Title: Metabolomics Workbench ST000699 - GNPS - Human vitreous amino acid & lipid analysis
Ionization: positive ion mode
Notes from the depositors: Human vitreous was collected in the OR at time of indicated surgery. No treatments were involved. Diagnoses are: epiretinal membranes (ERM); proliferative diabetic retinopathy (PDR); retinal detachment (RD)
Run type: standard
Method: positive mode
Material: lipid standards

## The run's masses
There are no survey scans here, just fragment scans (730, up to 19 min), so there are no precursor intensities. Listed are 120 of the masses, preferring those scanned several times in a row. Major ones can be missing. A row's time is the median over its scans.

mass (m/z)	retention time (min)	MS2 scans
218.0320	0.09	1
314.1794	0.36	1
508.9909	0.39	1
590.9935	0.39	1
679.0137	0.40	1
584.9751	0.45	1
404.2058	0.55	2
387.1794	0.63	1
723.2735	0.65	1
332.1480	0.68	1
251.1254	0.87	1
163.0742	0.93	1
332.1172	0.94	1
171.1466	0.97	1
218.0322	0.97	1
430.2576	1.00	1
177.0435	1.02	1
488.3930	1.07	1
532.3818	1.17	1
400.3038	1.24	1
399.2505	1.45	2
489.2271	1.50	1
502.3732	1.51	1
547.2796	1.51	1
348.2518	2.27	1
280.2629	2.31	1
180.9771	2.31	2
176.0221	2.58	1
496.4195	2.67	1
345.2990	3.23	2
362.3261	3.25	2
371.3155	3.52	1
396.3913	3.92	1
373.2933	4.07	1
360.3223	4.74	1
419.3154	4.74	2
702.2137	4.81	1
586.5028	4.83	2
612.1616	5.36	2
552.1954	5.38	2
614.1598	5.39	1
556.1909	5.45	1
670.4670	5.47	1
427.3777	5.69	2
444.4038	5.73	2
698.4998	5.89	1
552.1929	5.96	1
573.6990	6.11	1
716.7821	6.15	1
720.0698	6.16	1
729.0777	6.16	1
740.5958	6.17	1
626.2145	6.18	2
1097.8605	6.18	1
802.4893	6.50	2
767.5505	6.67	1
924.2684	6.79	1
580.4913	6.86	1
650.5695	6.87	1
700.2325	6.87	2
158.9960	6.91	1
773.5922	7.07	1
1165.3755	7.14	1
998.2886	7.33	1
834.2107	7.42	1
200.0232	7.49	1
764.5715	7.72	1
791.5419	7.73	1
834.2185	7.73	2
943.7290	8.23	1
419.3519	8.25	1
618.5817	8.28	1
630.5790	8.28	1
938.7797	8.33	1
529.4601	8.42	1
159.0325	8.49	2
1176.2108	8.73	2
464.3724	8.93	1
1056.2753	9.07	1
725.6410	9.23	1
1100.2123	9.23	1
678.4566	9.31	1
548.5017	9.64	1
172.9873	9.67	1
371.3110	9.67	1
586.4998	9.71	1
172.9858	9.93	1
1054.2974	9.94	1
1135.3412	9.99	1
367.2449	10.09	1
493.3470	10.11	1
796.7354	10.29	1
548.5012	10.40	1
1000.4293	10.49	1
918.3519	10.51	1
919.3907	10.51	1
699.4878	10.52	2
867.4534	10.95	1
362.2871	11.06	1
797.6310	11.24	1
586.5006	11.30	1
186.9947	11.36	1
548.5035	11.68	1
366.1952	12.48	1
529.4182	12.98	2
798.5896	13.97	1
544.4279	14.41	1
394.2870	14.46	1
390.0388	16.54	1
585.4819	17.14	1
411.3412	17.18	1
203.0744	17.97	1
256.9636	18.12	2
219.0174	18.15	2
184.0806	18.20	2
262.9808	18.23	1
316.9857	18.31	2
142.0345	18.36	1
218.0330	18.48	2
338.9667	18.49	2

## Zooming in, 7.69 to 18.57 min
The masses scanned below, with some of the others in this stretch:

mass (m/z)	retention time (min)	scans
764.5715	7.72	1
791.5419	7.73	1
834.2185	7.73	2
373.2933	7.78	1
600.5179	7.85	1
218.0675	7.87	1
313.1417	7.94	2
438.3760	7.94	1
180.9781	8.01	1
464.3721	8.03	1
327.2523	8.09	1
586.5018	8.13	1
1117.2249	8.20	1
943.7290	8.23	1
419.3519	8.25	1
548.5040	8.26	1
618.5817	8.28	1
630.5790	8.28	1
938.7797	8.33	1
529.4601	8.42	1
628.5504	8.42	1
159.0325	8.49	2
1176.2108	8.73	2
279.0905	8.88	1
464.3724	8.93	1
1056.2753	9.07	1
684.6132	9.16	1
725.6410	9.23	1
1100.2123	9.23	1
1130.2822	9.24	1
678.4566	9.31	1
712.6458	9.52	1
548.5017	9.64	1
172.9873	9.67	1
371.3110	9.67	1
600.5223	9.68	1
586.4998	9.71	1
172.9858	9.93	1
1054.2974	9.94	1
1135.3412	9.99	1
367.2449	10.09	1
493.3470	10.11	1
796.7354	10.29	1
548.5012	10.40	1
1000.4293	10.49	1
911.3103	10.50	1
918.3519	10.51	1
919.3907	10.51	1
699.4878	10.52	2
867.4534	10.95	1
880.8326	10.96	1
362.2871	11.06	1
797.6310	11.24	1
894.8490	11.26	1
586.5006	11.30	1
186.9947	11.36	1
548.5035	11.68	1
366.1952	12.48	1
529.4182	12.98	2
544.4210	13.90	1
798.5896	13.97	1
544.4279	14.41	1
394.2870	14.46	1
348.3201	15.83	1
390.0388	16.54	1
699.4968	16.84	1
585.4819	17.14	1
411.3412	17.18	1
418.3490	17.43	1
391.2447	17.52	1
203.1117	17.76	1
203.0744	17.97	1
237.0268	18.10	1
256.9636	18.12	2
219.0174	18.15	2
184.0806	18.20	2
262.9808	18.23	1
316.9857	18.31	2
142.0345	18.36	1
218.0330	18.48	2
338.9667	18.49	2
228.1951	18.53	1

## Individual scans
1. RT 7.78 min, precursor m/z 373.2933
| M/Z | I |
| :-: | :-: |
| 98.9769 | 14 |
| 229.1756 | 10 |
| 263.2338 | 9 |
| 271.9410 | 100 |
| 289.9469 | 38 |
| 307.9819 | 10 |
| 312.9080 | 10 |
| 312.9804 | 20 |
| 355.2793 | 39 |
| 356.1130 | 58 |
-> Ion formula probably C21H41O5+. Some main peaks are unassigned, so the spectrum may be mixed.

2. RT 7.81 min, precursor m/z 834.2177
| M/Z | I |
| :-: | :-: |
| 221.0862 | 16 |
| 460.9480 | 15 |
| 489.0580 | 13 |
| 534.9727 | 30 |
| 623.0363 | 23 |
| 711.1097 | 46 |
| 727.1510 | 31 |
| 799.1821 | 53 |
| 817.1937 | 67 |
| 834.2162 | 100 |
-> Neutral losses: NH3 to 817.1937, H2O + NH3 to 799.1821. No confident formula. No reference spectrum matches.

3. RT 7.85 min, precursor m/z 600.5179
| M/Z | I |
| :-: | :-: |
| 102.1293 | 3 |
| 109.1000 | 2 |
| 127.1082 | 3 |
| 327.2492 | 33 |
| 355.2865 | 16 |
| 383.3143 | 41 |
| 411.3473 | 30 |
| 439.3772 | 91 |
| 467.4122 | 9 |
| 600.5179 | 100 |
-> Lipid: TG 32:0 (C35H66O6, [M+NH4]+).
Peak assignments: 355.2865: C21H39O4+ | 383.3143: C23H43O4+ | 411.3473: C25H47O4+ | 439.3772: C27H51O4+ | 600.5179: precursor

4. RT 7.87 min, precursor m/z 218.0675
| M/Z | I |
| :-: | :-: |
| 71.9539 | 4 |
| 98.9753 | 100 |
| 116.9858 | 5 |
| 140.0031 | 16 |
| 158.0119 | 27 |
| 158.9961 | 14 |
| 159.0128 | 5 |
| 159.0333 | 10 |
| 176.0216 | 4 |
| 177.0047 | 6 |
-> Probably not a sample metabolite as such: calcium adduct ion, CaC5H17NO4Na+.

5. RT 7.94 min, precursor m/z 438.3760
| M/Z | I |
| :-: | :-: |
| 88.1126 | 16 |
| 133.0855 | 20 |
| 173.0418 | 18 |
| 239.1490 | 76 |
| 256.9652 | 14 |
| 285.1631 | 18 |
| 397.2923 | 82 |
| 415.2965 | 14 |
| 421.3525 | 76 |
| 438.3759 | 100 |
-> Ion C23H52NO6+, likely [M+NH4]+ of C23H48O6; structure open. This scan alone may not settle the call.
Peak assignments: 239.1490: C10H23O6+ | 421.3525: C23H49O6+ (loss of NH3) | 438.3759: precursor
Structure candidates for C23H48O6 [M+NH4]+, most likely first: 20% 2-[2-[2-[2-(2-tridecoxyethoxy)ethoxy]ethoxy]ethoxy]ethanol, CCCCCCCCCCCCCOCCOCCOCCOCCOCCO | 80% something else

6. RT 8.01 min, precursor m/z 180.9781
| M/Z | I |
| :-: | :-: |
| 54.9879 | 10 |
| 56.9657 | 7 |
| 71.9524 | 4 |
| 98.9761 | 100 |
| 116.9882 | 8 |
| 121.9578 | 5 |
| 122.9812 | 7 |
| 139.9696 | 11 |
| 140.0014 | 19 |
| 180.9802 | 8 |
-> Likely inorganic or metal-containing ion.

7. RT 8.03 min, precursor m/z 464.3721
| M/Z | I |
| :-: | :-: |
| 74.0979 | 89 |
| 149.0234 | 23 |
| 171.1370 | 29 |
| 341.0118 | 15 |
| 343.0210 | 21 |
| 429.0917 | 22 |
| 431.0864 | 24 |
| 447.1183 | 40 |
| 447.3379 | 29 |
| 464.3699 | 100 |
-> Ion formula probably C28H50NO4+.

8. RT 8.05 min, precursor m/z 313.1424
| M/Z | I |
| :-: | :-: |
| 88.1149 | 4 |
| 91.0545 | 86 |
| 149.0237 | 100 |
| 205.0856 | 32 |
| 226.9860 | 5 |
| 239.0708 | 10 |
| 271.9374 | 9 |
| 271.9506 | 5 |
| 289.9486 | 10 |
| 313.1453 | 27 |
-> Likely Benzyl butyl phthalate, CCCCOC(=O)c1ccccc1C(=O)OCc1ccccc1 or a close isomer (C19H20O4, [M+H]+). Class: Benzene and substituted derivatives.
Peak assignments: 91.0545: C7H7+ | 149.0237: C8H5O3+ | 205.0856: C12H13O3+ | 239.0708: C15H11O3+ (loss of C4H10O) | 313.1453: precursor
Structure candidates for C19H20O4 [M+H]+, most likely first: 44% Benzyl butyl phthalate, CCCCOC(=O)c1ccccc1C(=O)OCc1ccccc1 | 56% something else

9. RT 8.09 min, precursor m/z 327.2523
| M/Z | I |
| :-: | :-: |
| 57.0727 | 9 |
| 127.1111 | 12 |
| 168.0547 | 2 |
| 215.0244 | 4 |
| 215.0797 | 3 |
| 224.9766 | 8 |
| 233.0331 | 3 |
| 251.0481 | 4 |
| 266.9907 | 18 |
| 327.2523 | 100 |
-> Ion formula probably C19H35O4+. Possibly formed in the source.

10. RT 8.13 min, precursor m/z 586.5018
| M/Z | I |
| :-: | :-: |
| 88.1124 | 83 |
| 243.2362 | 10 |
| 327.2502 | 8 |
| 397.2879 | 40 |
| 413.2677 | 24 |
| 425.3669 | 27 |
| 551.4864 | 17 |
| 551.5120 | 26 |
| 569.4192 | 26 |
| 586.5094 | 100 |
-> Low-mass fragments fit 88.1124 C5H14N+. No confident formula. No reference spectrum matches.

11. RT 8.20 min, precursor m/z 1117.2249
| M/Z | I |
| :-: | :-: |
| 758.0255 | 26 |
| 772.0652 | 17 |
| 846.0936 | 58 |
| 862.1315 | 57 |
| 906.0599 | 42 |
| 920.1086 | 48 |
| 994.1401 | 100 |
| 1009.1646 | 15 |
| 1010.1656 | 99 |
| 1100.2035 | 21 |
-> Neutral losses: NH3 to 1100.2035. No confident formula. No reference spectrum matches.

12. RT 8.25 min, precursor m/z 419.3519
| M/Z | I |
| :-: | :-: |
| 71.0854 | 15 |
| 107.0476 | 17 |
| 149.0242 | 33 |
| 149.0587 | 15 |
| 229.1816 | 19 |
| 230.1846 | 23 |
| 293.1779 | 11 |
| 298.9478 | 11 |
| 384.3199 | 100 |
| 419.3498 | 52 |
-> Ion formula probably C27H47O3+.

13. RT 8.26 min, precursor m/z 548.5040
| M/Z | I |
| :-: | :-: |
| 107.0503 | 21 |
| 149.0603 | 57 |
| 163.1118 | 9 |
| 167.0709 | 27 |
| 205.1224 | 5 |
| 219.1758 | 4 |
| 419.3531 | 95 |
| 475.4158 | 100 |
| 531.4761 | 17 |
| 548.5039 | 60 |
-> Composition C35H66NO3+; not identified further. Class: Fatty Acyls.
Peak assignments: 149.0603: C9H9O2+ | 163.1118: C11H15O+ | 167.0709: C9H11O3+ | 205.1224: C13H17O2+ | 219.1758: C15H23O+ | 419.3531: C27H47O3+ | 475.4158: C31H55O3+ (loss of C4H11N) | 531.4761: C35H63O3+ (loss of NH3) | 548.5039: precursor

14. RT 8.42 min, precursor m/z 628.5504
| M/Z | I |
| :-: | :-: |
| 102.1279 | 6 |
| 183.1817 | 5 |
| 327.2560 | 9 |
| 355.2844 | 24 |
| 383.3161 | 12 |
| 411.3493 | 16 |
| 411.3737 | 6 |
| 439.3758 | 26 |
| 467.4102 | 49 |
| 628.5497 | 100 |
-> Composition C37H74NO6+; not identified further. Class: Glycerolipids.
Peak assignments: 327.2560: C22H33NO+• | 355.2844: C21H39O4+ | 383.3161: C23H43O4+ | 411.3493: C25H47O4+ | 439.3758: C27H51O4+ | 467.4102: C29H55O4+ | 628.5497: precursor

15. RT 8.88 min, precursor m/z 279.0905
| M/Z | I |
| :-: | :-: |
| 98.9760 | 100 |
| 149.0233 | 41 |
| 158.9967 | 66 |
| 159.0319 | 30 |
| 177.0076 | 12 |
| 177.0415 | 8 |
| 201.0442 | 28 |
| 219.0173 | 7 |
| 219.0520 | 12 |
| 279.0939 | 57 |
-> Likely metal adduct ion.

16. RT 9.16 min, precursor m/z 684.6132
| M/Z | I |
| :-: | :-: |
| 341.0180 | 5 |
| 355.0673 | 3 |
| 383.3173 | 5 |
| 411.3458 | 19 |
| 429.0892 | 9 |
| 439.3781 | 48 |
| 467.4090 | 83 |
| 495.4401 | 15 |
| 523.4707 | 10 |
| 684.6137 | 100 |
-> triacylglycerol; TG 38:0; C41H78O6; [M+NH4]+. Only the total of carbons and double bonds is known.
Peak assignments: 383.3173: C23H43O4+ | 411.3458: C25H47O4+ | 439.3781: C27H51O4+ | 467.4090: C29H55O4+ | 495.4401: C31H59O4+ | 523.4707: C33H63O4+ | 684.6137: precursor

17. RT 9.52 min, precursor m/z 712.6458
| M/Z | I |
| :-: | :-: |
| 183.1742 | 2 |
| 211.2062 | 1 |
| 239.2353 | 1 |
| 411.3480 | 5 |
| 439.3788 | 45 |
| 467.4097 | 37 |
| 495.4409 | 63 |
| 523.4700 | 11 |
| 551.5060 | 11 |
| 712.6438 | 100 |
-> Lipid: TG 40:0 (C43H82O6, [M+NH4]+).
Peak assignments: 411.3480: C25H47O4+ | 439.3788: C27H51O4+ | 467.4097: C29H55O4+ | 495.4409: C31H59O4+ | 523.4700: C33H63O4+ | 551.5060: C35H67O4+ | 712.6438: precursor

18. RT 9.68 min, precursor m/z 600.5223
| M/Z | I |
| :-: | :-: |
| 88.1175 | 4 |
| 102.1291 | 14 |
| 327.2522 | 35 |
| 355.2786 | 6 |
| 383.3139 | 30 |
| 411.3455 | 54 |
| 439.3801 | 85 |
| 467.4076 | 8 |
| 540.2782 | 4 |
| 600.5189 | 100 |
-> Composition C35H70NO6+; not identified further. Class: Glycerolipids.
Peak assignments: 327.2522: C19H35O4+ | 383.3139: C23H43O4+ | 411.3455: C25H47O4+ | 439.3801: C27H51O4+ | 467.4076: C29H55O4+ | 600.5189: precursor

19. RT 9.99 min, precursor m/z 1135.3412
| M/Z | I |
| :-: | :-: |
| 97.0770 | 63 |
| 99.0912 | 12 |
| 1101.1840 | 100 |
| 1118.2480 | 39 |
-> Low-mass fragments fit 99.0912 C5H11N2+, 97.0770 C5H9N2+. No confident formula. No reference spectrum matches.

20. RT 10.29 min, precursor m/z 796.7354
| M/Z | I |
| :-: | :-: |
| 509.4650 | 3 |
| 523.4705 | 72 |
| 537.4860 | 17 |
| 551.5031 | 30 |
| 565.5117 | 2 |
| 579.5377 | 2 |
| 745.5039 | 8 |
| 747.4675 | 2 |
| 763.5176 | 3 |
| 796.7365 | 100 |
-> triacylglycerol; TG 46:0; C49H94O6; [M+NH4]+.
Peak assignments: 523.4705: C33H63O4+ | 537.4860: C34H65O4+ | 551.5031: C35H67O4+ | 796.7365: precursor

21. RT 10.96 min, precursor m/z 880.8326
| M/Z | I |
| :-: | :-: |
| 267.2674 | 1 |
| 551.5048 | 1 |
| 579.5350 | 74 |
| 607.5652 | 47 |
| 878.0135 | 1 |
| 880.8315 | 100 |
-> Lipid: TG 52:0 (C55H106O6, [M+NH4]+). Only the total of carbons and double bonds is known.
Peak assignments: 579.5350: C37H71O4+ | 607.5652: C39H75O4+ | 880.8315: precursor

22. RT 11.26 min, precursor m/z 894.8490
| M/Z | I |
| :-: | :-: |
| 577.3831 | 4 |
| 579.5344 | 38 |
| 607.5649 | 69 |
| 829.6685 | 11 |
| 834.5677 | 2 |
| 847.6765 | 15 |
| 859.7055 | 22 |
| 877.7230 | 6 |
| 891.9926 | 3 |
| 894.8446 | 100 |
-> triacylglycerol; TG 53:0; C56H108O6; [M+NH4]+. Only the total of carbons and double bonds is known.
Peak assignments: 579.5344: C37H71O4+ | 607.5649: C39H75O4+ | 894.8446: precursor

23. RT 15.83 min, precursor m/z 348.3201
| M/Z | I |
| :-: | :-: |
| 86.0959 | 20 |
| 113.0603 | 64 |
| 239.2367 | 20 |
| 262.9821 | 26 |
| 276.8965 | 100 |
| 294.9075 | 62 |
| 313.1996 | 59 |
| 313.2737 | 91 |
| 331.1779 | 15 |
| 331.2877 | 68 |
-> Low-mass fragments fit 113.0603 C6H9O2+, 86.0959 C5H12N+. Often a marker: 86.0959 (leucine or isoleucine immonium); isomers are possible. No confident formula. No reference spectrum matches.

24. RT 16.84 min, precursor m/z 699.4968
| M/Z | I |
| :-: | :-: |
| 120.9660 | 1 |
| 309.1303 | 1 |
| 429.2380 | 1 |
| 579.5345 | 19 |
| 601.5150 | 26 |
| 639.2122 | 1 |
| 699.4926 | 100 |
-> Ion C37H73NaO8P+, likely [M+Na]+ of C37H73O8P; structure open. Class: Glycerophospholipids.
Peak assignments: 579.5345: C35H72NaO4+ | 601.5150: C37H70NaO4+ (loss of H3PO4) | 699.4926: precursor

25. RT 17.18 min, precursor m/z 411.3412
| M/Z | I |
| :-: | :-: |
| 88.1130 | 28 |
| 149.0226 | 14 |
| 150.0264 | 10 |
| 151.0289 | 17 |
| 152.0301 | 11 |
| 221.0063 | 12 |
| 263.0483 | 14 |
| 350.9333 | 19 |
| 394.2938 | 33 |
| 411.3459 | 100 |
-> Low-mass fragments fit 88.1130 C5H14N+. No confident formula. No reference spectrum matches.

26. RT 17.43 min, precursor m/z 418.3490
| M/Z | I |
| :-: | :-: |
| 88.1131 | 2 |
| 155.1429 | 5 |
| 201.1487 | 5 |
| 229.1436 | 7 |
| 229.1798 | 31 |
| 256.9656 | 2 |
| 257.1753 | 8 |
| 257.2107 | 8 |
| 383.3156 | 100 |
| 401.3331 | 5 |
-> Candidate ion formulas, none certain: C23H48NO5+ 0.33. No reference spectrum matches.

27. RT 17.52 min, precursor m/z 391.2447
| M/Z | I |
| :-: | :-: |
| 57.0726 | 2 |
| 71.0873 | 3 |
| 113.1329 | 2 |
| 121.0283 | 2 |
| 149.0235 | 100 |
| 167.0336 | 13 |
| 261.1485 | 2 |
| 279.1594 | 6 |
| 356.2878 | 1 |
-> Candidate ion formulas, none certain: C23H35O5+ 0.27. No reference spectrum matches.

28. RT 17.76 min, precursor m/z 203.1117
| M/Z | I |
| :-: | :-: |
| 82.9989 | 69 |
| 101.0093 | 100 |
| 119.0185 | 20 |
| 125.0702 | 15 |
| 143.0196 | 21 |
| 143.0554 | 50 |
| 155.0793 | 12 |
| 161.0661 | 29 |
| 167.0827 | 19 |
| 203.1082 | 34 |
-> Neutral losses: C3H6 to 161.0661. No confident formula. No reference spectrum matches.

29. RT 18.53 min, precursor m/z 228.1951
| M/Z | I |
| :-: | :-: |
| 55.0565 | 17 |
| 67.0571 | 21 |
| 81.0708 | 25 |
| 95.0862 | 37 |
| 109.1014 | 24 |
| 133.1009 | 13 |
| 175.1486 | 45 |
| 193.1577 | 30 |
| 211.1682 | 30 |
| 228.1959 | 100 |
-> Composition C13H26NO2+; not identified further. Class: Fatty Acyls.
Peak assignments: 81.0708: C6H9+ | 95.0862: C7H11+ | 109.1014: C8H13+ | 133.1009: C10H13+ | 175.1486: C13H19+ (loss of 2 H2O + NH3) | 193.1577: C13H21O+ (loss of H2O + NH3) | 211.1682: C13H23O2+ (loss of NH3) | 228.1959: precursor

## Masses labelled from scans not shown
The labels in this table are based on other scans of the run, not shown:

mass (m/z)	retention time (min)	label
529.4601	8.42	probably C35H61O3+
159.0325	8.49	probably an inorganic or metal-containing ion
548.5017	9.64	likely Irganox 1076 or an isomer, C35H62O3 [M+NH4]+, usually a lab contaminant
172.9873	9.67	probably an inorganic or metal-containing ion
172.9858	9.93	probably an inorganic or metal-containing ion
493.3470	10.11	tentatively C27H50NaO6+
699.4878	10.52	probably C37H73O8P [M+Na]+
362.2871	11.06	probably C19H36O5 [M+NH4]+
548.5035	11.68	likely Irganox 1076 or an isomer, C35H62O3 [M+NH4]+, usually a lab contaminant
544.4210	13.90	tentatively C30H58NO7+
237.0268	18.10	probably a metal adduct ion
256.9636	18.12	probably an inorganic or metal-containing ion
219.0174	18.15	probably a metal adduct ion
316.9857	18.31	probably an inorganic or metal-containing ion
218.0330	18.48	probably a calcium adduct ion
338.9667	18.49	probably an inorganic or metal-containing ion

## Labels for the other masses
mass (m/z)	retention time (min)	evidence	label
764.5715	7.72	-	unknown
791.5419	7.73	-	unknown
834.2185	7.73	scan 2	unknown
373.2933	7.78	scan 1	tentatively C21H41O5+ (the spectrum may be mixed)
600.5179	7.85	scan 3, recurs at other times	TG 32:0, C35H66O6 [M+NH4]+ (perhaps background, or a peak's tail)
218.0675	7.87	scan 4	probably a calcium adduct ion
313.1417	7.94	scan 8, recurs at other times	likely Benzyl butyl phthalate or an isomer, C19H20O4 [M+H]+, usually a lab contaminant (perhaps background, or a peak's tail)
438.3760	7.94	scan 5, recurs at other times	probably C23H48O6 [M+NH4]+ (perhaps background, or a peak's tail)
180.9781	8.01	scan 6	probably an inorganic or metal-containing ion
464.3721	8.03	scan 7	tentatively C28H50NO4+
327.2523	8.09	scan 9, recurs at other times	tentatively C19H35O4+ (perhaps background, or a peak's tail)
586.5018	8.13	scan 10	unknown
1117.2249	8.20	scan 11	unknown
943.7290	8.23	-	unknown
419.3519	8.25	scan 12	tentatively C27H47O3+
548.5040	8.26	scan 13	C35H66NO3+
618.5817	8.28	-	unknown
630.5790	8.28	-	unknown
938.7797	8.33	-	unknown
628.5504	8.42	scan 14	C37H74NO6+
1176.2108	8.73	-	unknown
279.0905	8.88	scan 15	probably a metal adduct ion
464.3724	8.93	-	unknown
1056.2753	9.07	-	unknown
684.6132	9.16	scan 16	TG 38:0, C41H78O6 [M+NH4]+
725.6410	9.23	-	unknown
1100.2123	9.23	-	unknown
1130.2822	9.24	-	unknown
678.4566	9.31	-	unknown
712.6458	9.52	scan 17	TG 40:0, C43H82O6 [M+NH4]+
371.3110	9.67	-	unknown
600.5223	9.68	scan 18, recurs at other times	C35H70NO6+ (perhaps background, or a peak's tail)
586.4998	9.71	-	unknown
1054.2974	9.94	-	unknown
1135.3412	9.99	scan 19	unknown
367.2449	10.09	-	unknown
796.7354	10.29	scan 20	TG 46:0, C49H94O6 [M+NH4]+
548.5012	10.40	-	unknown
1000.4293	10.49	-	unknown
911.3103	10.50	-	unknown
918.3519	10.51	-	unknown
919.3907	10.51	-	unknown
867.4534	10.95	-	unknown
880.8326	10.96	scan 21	TG 52:0, C55H106O6 [M+NH4]+
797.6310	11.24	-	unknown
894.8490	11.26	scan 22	TG 53:0, C56H108O6 [M+NH4]+
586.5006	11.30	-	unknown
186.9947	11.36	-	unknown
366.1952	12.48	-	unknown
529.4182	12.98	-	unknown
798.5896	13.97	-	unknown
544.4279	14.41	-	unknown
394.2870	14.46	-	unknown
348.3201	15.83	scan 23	unknown
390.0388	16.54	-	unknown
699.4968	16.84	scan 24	probably C37H73O8P [M+Na]+
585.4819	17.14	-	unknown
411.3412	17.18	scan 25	unknown
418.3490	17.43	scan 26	unknown
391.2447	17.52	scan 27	unknown
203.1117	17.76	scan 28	unknown
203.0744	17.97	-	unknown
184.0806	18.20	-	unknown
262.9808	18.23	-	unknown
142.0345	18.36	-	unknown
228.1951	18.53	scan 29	C13H26NO2+